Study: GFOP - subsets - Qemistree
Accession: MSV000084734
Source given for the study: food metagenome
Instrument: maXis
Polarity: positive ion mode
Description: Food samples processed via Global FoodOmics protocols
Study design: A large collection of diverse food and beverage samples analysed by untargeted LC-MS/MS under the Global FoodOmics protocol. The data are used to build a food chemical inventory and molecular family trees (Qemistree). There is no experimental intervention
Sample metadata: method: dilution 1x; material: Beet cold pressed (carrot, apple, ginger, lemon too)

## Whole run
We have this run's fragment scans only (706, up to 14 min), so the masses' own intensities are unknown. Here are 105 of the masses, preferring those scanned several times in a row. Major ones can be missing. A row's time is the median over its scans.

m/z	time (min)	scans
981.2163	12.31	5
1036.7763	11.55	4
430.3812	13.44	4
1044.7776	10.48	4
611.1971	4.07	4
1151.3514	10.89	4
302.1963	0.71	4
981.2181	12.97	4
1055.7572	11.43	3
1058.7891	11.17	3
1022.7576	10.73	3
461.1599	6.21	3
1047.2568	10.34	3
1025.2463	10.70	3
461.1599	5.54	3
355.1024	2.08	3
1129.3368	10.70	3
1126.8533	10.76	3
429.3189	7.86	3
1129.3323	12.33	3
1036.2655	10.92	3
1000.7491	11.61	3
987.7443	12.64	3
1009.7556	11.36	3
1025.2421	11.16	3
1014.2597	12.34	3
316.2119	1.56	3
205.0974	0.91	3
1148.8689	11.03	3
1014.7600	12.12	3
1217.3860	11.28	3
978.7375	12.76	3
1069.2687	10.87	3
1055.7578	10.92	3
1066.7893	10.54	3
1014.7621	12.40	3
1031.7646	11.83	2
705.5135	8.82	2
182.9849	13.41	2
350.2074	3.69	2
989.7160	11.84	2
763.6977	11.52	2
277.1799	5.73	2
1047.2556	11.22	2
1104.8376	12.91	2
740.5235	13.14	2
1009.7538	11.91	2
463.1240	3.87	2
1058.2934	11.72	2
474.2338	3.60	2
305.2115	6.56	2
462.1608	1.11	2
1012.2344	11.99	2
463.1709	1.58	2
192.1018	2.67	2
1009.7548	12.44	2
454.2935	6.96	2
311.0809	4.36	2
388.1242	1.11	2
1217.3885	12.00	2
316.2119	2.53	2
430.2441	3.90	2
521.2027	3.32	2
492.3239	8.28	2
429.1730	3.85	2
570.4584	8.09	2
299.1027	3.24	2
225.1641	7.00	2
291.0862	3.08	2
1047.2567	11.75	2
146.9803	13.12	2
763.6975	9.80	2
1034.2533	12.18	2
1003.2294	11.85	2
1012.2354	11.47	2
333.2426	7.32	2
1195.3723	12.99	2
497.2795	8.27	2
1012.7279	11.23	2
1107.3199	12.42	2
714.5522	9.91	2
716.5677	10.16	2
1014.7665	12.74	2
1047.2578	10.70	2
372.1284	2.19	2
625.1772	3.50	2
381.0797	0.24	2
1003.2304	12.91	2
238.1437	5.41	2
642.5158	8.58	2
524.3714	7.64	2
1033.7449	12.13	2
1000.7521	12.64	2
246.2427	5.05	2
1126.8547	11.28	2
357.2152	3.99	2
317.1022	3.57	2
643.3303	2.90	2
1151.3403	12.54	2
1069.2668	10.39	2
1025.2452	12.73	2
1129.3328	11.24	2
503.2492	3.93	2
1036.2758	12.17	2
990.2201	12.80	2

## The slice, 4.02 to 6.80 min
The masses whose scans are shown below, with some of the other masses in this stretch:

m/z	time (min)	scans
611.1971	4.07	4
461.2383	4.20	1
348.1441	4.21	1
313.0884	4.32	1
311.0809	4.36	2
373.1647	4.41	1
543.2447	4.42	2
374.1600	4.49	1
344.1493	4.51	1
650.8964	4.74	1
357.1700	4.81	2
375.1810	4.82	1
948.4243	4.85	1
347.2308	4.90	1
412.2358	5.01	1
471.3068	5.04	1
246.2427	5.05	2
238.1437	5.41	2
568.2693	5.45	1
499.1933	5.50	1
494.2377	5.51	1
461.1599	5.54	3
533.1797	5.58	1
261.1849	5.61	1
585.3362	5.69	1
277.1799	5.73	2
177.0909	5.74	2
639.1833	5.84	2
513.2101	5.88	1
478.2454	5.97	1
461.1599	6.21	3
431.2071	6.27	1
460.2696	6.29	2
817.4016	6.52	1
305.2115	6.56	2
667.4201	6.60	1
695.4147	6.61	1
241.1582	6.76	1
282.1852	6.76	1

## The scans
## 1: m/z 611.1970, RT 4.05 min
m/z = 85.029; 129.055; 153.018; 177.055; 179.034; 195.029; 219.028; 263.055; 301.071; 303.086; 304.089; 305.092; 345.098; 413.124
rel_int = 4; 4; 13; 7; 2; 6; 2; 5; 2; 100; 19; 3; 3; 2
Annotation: Tentatively Hesperidin, COc1ccc(C2CC(=O)c3c(O)cc(OC4OC(COC5OC(C)C(O)C(O)C5O)C(O)C(O)C4O)cc3O2)cc1O or a related isomer (C28H34O15, [M+H]+).
Peak assignments:
303.086: C16H15O6+
263.055: C13H11O6+
195.029: C9H7O5+
177.055: C10H9O3+
153.018: C7H5O4+
129.055: C6H9O3+

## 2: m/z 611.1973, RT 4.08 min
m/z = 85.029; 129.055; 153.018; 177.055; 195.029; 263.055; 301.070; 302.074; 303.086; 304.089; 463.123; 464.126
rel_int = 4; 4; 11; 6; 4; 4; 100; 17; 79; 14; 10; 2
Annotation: [M+H]+ of C28H34O15. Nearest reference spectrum Hesperidin, COc1ccc(C2CC(=O)c3c(O)cc(OC4OC(COC5OC(C)C(O)C(O)C5O)C(O)C(O)C4O)cc3O2)cc1O; the fit is partial, so an isomer is as likely. Could also be Neohesperidin (COc1ccc(C2CC(=O)c3c(O)cc(OC4OC(CO)C(O)C(O)C4OC4OC(C)C(O)C(O)C4O)cc3O2)cc1O).
Peak assignments:
303.086: C16H15O6+
301.070: C16H13O6+
263.055: C13H11O6+
195.029: C9H7O5+
177.055: C10H9O3+
153.018: C7H5O4+
129.055: C6H9O3+
85.029: C4H5O2+

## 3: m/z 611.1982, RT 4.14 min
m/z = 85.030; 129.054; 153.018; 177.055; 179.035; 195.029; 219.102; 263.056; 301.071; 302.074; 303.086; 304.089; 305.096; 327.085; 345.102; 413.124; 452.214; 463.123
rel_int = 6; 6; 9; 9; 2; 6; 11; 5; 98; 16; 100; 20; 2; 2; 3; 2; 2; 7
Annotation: Tentative: Hesperidin (C28H34O15, [M+H]+), COc1ccc(C2CC(=O)c3c(O)cc(OC4OC(COC5OC(C)C(O)C(O)C5O)C(O)C(O)C4O)cc3O2)cc1O, or a close isomer. The spectrum does not separate it from Neohesperidin (COc1ccc(C2CC(=O)c3c(O)cc(OC4OC(CO)C(O)C(O)C4OC4OC(C)C(O)C(O)C4O)cc3O2)cc1O).
Peak assignments:
413.124: C22H21O8+
303.086: C16H15O6+
301.071: C16H13O6+
263.056: C13H11O6+
195.029: C9H7O5+
179.035: C9H7O4+
177.055: C10H9O3+
153.018: C7H5O4+
129.054: C6H9O3+

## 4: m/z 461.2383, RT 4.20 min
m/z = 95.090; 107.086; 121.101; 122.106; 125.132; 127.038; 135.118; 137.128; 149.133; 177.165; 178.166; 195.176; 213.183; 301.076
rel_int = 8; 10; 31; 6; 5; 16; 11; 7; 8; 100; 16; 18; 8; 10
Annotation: Ion formula probably C22H37O10+.
Peak assignments:
177.165: C13H21+
149.133: C11H17+
135.118: C10H15+
127.038: C6H7O3+
125.132: C9H17+
121.101: C9H13+
107.086: C8H11+

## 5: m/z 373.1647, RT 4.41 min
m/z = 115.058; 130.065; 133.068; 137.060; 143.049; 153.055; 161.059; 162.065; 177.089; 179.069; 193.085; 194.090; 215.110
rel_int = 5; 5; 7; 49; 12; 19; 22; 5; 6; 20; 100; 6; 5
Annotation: Ion C21H25O6+, likely [M+H]+ of C21H24O6; structure open. A better scan would help confirm this.
Peak assignments:
193.085: C11H13O3+
161.059: C10H9O2+
153.055: C8H9O3+
143.049: C10H7O+
137.060: C8H9O2+

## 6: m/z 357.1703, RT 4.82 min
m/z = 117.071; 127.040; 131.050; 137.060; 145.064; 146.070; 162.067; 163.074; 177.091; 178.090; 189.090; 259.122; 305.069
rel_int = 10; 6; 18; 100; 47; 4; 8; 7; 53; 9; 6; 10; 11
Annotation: [M+H-H2O]+ of C21H26O6, probably Hexahydrocurcumin, COc1cc(CCC(=O)CC(O)CCc2ccc(O)c(OC)c2)ccc1O.
Possible structures (probability):
72% Hexahydrocurcumin, COc1cc(CCC(=O)CC(O)CCc2ccc(O)c(OC)c2)ccc1O as [M+H-H2O]+
4% Gingerenone A, COc1cc(CCC=CC(=O)CCc2ccc(O)c(OC)c2)ccc1O as [M+H]+
24% something else
Peak assignments:
189.090: C12H13O2+
177.091: C11H13O2+
145.064: C10H9O+
137.060: C8H9O2+ (piece *Cc1ccc(O)c(OC)c1)
131.050: C9H7O+
127.040: C6H7O3+
117.071: C9H9+

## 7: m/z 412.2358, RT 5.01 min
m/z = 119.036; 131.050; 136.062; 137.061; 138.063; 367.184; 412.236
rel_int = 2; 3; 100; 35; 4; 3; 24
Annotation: Tentatively CCCCCC(CC(=O)CCc1ccc(O)c(OC)c1)n1cnc2c(N)ncnc21 (C22H29N5O3, [M+H]+).
Possible structures for C22H29N5O3 [M+H]+ (probability):
65% CCCCCC(CC(=O)CCc1ccc(O)c(OC)c1)n1cnc2c(N)ncnc21
35% something else
Peak assignments:
412.236: precursor
137.061: C8H9O2+
136.062: C5H6N5+

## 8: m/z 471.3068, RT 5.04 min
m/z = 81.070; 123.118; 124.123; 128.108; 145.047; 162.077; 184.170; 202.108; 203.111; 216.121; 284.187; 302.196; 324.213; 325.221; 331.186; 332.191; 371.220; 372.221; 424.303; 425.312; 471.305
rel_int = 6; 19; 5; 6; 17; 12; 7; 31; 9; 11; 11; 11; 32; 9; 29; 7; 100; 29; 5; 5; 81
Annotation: Fragments with one fitting formula: 123.118 C9H15+, 81.070 C6H9+. Formula: undetermined. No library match.

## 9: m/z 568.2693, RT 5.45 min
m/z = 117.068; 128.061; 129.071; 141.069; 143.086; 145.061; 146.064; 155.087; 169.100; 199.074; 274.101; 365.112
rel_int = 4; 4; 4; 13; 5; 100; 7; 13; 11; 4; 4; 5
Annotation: Fragments with one fitting formula: 145.061 C5H9N2O3+, 143.086 C11H11+. Formula: undetermined. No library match.

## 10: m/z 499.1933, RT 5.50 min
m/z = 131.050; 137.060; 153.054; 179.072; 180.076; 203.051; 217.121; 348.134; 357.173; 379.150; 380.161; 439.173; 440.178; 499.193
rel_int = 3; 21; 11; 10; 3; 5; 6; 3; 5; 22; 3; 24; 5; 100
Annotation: Tentatively COc1cc(CCC(CC(CCc2cc(O)c(O)c(OC)c2)OC(C)=O)OC(C)=O)ccc1O (C25H32O9, [M+Na]+).
Possible structures for C25H32O9 [M+Na]+ (probability):
55% COc1cc(CCC(CC(CCc2cc(O)c(O)c(OC)c2)OC(C)=O)OC(C)=O)ccc1O
45% something else
Peak assignments:
499.193: precursor
439.173: C23H28NaO7+ (C2H4O2 lost)
380.161: C21H25NaO5+•
348.134: C20H21NaO4+•
153.054: C8H9O3+
137.060: C8H9O2+
131.050: C9H7O+

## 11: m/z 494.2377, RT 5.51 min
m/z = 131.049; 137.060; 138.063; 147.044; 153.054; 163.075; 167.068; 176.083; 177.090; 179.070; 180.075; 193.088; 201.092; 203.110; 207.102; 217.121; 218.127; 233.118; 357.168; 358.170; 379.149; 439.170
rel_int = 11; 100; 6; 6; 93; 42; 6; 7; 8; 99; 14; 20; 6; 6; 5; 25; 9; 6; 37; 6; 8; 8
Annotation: Appears at about the same time as scan 10, and together they fit one molecule, C25H32O9, as [M+Na]+ there and [M+NH4]+ here. Tentatively COc1cc(CCC(CC(CCc2cc(O)c(O)c(OC)c2)OC(C)=O)OC(C)=O)ccc1O or a related isomer (C25H32O9, [M+NH4]+).
Possible structures for C25H32O9 [M+NH4]+ (probability):
39% COc1cc(CCC(CC(CCc2cc(O)c(O)c(OC)c2)OC(C)=O)OC(C)=O)ccc1O
61% something else
Peak assignments:
233.118: C14H17O3+
207.102: C12H15O3+
201.092: C13H13O2+
179.070: C10H11O3+
177.090: C11H13O2+
163.075: C10H11O2+
153.054: C8H9O3+
147.044: C9H7O2+
137.060: C8H9O2+
131.049: C9H7O+

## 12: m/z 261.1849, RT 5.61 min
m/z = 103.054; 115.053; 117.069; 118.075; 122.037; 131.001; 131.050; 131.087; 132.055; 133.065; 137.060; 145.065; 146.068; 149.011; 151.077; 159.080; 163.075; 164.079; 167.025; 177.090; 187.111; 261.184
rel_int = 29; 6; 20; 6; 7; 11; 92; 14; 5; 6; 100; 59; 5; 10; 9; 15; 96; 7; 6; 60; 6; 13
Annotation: Tentatively Paradol, CCCCCCCC(=O)CCc1ccc(O)c(OC)c1 (C17H26O3, [M+H-H2O]+).
Possible structures for C17H26O3 [M+H-H2O]+ (probability):
66% Paradol, CCCCCCCC(=O)CCc1ccc(O)c(OC)c1
34% something else
Peak assignments:
261.184: precursor
187.111: C13H15O+ (C4H10O lost)
177.090: C11H13O2+ (C6H12 lost)
163.075: C10H11O2+ (C7H14 lost)
159.080: C11H11O+
145.065: C10H9O+
137.060: C8H9O2+
133.065: C9H9O+
131.087: C10H11+
131.050: C9H7O+
117.069: C9H9+
103.054: C8H7+

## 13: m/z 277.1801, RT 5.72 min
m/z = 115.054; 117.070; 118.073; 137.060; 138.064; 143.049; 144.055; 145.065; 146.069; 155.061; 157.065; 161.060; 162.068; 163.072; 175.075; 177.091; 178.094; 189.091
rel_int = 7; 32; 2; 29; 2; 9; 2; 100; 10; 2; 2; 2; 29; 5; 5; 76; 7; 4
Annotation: Level 2: 6-Gingerol | C17H26O4 | [M+H-H2O]+ | CCCCCC(O)CC(=O)CCc1ccc(O)c(OC)c1.
Peak assignments:
189.091: C12H13O2+ (C5H12O lost)
177.091: C11H13O2+
175.075: C11H11O2+
162.068: C10H10O2+•
161.060: C10H9O2+
145.065: C10H9O+
143.049: C10H7O+
137.060: C8H9O2+
117.070: C9H9+
115.054: C9H7+

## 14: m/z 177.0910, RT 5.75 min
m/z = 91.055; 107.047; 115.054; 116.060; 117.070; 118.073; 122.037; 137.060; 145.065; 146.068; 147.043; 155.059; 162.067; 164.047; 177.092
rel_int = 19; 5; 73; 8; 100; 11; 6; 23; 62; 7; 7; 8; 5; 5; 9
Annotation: The ion is C11H13O2+.
Possible structures for C11H12O2 [M+H]+ (probability):
11% 4-buta-1,3-dienyl-2-methoxyphenol, C=CC=Cc1ccc(O)c(OC)c1
89% something else
Peak assignments:
177.092: precursor
145.065: C10H9O+ (CH4O lost)
137.060: C8H9O2+ (C3H4 lost)
117.070: C9H9+ (C2H4O2 lost)
115.054: C9H7+ (C2H6O2 lost)
91.055: C7H7+ (C4H6O2 lost)

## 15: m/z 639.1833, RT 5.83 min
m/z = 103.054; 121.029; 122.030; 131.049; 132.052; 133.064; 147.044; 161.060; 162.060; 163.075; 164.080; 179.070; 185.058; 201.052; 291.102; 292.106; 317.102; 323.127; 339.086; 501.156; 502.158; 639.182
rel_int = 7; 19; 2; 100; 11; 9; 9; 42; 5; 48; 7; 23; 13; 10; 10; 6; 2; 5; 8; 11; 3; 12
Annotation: Ion C34H32NaO11+, likely [M+Na]+ of C34H32O11; structure open.
Possible structures for C34H32O11 [M+Na]+ (probability):
16% COc1cc(C(O)C(COC(=O)c2ccc(O)cc2)Oc2ccc(C=CCOC(=O)c3ccc(O)cc3)cc2OC)ccc1O (in silico)
8% COc1ccc(C(O)C(COC(=O)c2ccc(O)cc2)Oc2ccc(C=CCOC(=O)c3ccc(O)cc3)cc2OC)cc1O (in silico)
76% something else
Peak assignments:
639.182: precursor
501.156: C29H25O8+
339.086: C19H15O6+
323.127: C20H19O4+
291.102: C19H15O3+
201.052: C10H10NaO3+
185.058: C10H10NaO2+
179.070: C10H11O3+
163.075: C10H11O2+
161.060: C10H9O2+
147.044: C9H7O2+
131.049: C9H7O+
121.029: C7H5O2+
103.054: C8H7+

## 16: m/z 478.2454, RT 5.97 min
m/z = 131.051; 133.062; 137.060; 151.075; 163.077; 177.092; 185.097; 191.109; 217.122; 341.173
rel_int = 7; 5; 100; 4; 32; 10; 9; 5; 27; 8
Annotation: Tentatively Diacetoxy-1,7-bis-(4-hydroxy-3-methoxy-phenyl)heptane, COc1cc(CCC(CC(CCc2ccc(O)c(OC)c2)OC(C)=O)OC(C)=O)ccc1O (C25H32O8, [M+NH4]+).
Possible structures for C25H32O8 [M+NH4]+ (probability):
60% Diacetoxy-1,7-bis-(4-hydroxy-3-methoxy-phenyl)heptane, COc1cc(CCC(CC(CCc2ccc(O)c(OC)c2)OC(C)=O)OC(C)=O)ccc1O
40% something else
Peak assignments:
217.122: C14H17O2+
177.092: C11H13O2+
151.075: C9H11O2+
137.060: C8H9O2+

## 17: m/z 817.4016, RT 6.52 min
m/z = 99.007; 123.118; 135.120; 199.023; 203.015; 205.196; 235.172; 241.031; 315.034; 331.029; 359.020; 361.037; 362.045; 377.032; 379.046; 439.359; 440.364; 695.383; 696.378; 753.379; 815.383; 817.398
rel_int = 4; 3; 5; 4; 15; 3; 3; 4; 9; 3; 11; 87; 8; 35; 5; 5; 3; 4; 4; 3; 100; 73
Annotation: The ion is C41H62NaO15+.

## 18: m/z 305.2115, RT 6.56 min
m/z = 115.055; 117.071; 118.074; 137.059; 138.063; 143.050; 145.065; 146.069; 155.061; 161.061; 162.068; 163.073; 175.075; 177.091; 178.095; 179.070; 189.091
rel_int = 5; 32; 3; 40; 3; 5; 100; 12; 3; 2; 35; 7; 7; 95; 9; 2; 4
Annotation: [M+H-H2O]+ of C19H30O4, probably 8-Gingerol, CCCCCCCC(O)CC(=O)CCc1ccc(O)c(OC)c1. Likely class: Phenols.
Possible structures for C19H30O4 [M+H-H2O]+ (probability):
73% 8-Gingerol, CCCCCCCC(O)CC(=O)CCc1ccc(O)c(OC)c1
27% something else
Peak assignments:
189.091: C12H13O2+
177.091: C11H13O2+
175.075: C11H11O2+
162.068: C10H10O2+•
145.065: C10H9O+
143.050: C10H7O+
137.059: C8H9O2+ (piece *Cc1ccc(O)c(OC)c1)
117.071: C9H9+
115.055: C9H7+

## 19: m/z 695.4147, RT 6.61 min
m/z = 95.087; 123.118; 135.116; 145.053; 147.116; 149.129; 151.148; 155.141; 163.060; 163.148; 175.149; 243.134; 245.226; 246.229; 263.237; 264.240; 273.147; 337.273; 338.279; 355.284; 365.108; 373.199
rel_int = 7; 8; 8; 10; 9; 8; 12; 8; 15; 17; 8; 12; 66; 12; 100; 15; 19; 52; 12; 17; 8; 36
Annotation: Fragments with one fitting formula: 163.148 C12H19+, 163.060 C6H11O5+, 151.148 C11H19+, 149.129 C6H17N2O2+. Formula: undetermined. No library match.

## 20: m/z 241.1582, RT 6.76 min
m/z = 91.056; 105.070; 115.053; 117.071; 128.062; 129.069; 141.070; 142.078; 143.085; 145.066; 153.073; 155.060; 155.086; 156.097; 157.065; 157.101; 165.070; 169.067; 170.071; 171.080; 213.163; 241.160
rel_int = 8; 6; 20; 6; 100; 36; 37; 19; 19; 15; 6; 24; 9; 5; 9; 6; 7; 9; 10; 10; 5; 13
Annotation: Fragments with one fitting formula: 170.071 C10H8N3+, 157.101 C12H13+, 155.086 C12H11+, 143.085 C11H11+, 141.070 C11H9+, 105.070 C8H9+. Formula: undetermined. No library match.

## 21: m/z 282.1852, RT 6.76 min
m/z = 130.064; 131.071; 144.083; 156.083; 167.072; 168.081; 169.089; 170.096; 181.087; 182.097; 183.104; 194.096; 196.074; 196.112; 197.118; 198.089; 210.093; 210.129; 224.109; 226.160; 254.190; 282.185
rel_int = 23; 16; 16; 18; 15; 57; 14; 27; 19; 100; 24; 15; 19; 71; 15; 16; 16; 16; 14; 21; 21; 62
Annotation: Ion C19H24NO+, likely [M+H]+ of C19H23NO; structure open.
Peak assignments:
282.185: precursor
254.190: C18H24N+ (CO lost)
226.160: C16H20N+ (C3H4O lost)
196.112: C14H14N+ (C5H10O lost)
194.096: C14H12N+ (C5H12O lost)
183.104: C13H13N+•
182.097: C13H12N+
170.096: C12H12N+
169.089: C12H11N+•
168.081: C12H10N+
167.072: C12H9N+•

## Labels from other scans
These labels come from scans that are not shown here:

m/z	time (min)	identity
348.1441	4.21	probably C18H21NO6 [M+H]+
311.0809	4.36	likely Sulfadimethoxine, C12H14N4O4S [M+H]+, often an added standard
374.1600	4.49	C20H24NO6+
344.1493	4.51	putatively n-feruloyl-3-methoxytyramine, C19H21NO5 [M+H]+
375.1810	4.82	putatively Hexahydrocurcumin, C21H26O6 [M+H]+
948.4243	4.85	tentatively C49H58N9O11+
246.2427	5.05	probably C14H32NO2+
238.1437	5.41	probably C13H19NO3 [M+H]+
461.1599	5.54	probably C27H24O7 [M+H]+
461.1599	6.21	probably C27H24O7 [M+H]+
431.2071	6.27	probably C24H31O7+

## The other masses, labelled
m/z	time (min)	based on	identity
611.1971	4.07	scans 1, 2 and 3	tentatively Hesperidin or an isomer, C28H34O15 [M+H]+
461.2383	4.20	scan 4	tentatively C22H37O10+
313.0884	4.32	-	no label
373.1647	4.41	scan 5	probably C21H24O6 [M+H]+
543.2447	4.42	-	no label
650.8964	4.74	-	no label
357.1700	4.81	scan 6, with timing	probably [M+H-H2O]+ of the molecule that gives 375.1810 (putatively Hexahydrocurcumin)
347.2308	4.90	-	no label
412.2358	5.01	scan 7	tentatively CCCCCC(CC(=O)CCc1ccc(O)c(OC)c1)n1cnc2c(N)ncnc21, C22H29N5O3 [M+H]+
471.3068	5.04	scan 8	no label
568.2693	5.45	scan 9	no label
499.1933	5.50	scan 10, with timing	probably [M+Na]+ of the molecule that gives 494.2377 (C25H32O9)
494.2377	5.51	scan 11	tentatively COc1cc(CCC(CC(CCc2cc(O)c(O)c(OC)c2)OC(C)=O)OC(C)=O)ccc1O or an isomer, C25H32O9 [M+NH4]+
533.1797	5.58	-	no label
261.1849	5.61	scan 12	tentatively Paradol, C17H26O3 [M+H-H2O]+
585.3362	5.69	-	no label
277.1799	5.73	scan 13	putatively 6-Gingerol, C17H26O4 [M+H-H2O]+
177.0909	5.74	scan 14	C11H13O2+
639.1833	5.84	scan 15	probably C34H32O11 [M+Na]+
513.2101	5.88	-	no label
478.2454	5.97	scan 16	tentatively Diacetoxy-1,7-bis-(4-hydroxy-3-methoxy-phenyl)heptane, C25H32O8 [M+NH4]+
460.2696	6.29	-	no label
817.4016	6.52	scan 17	probably C41H62NaO15+
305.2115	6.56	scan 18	likely 8-Gingerol, C19H30O4 [M+H-H2O]+
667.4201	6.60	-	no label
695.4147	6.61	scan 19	no label
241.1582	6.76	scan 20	no label
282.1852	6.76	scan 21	probably C19H23NO [M+H]+

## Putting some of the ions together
- At 4.82 min, 2 masses probably come from one molecule, putatively Hexahydrocurcumin (C21H26O6): 375.1810 [M+H]+ and 357.1700 [M+H-H2O]+.
- At 5.51 min, 2 masses probably come from one molecule, tentatively COc1cc(CCC(CC(CCc2cc(O)c(O)c(OC)c2)OC(C)=O)OC(C)=O)ccc1O or an isomer (C25H32O9): 494.2377 [M+NH4]+ and 499.1933 [M+Na]+.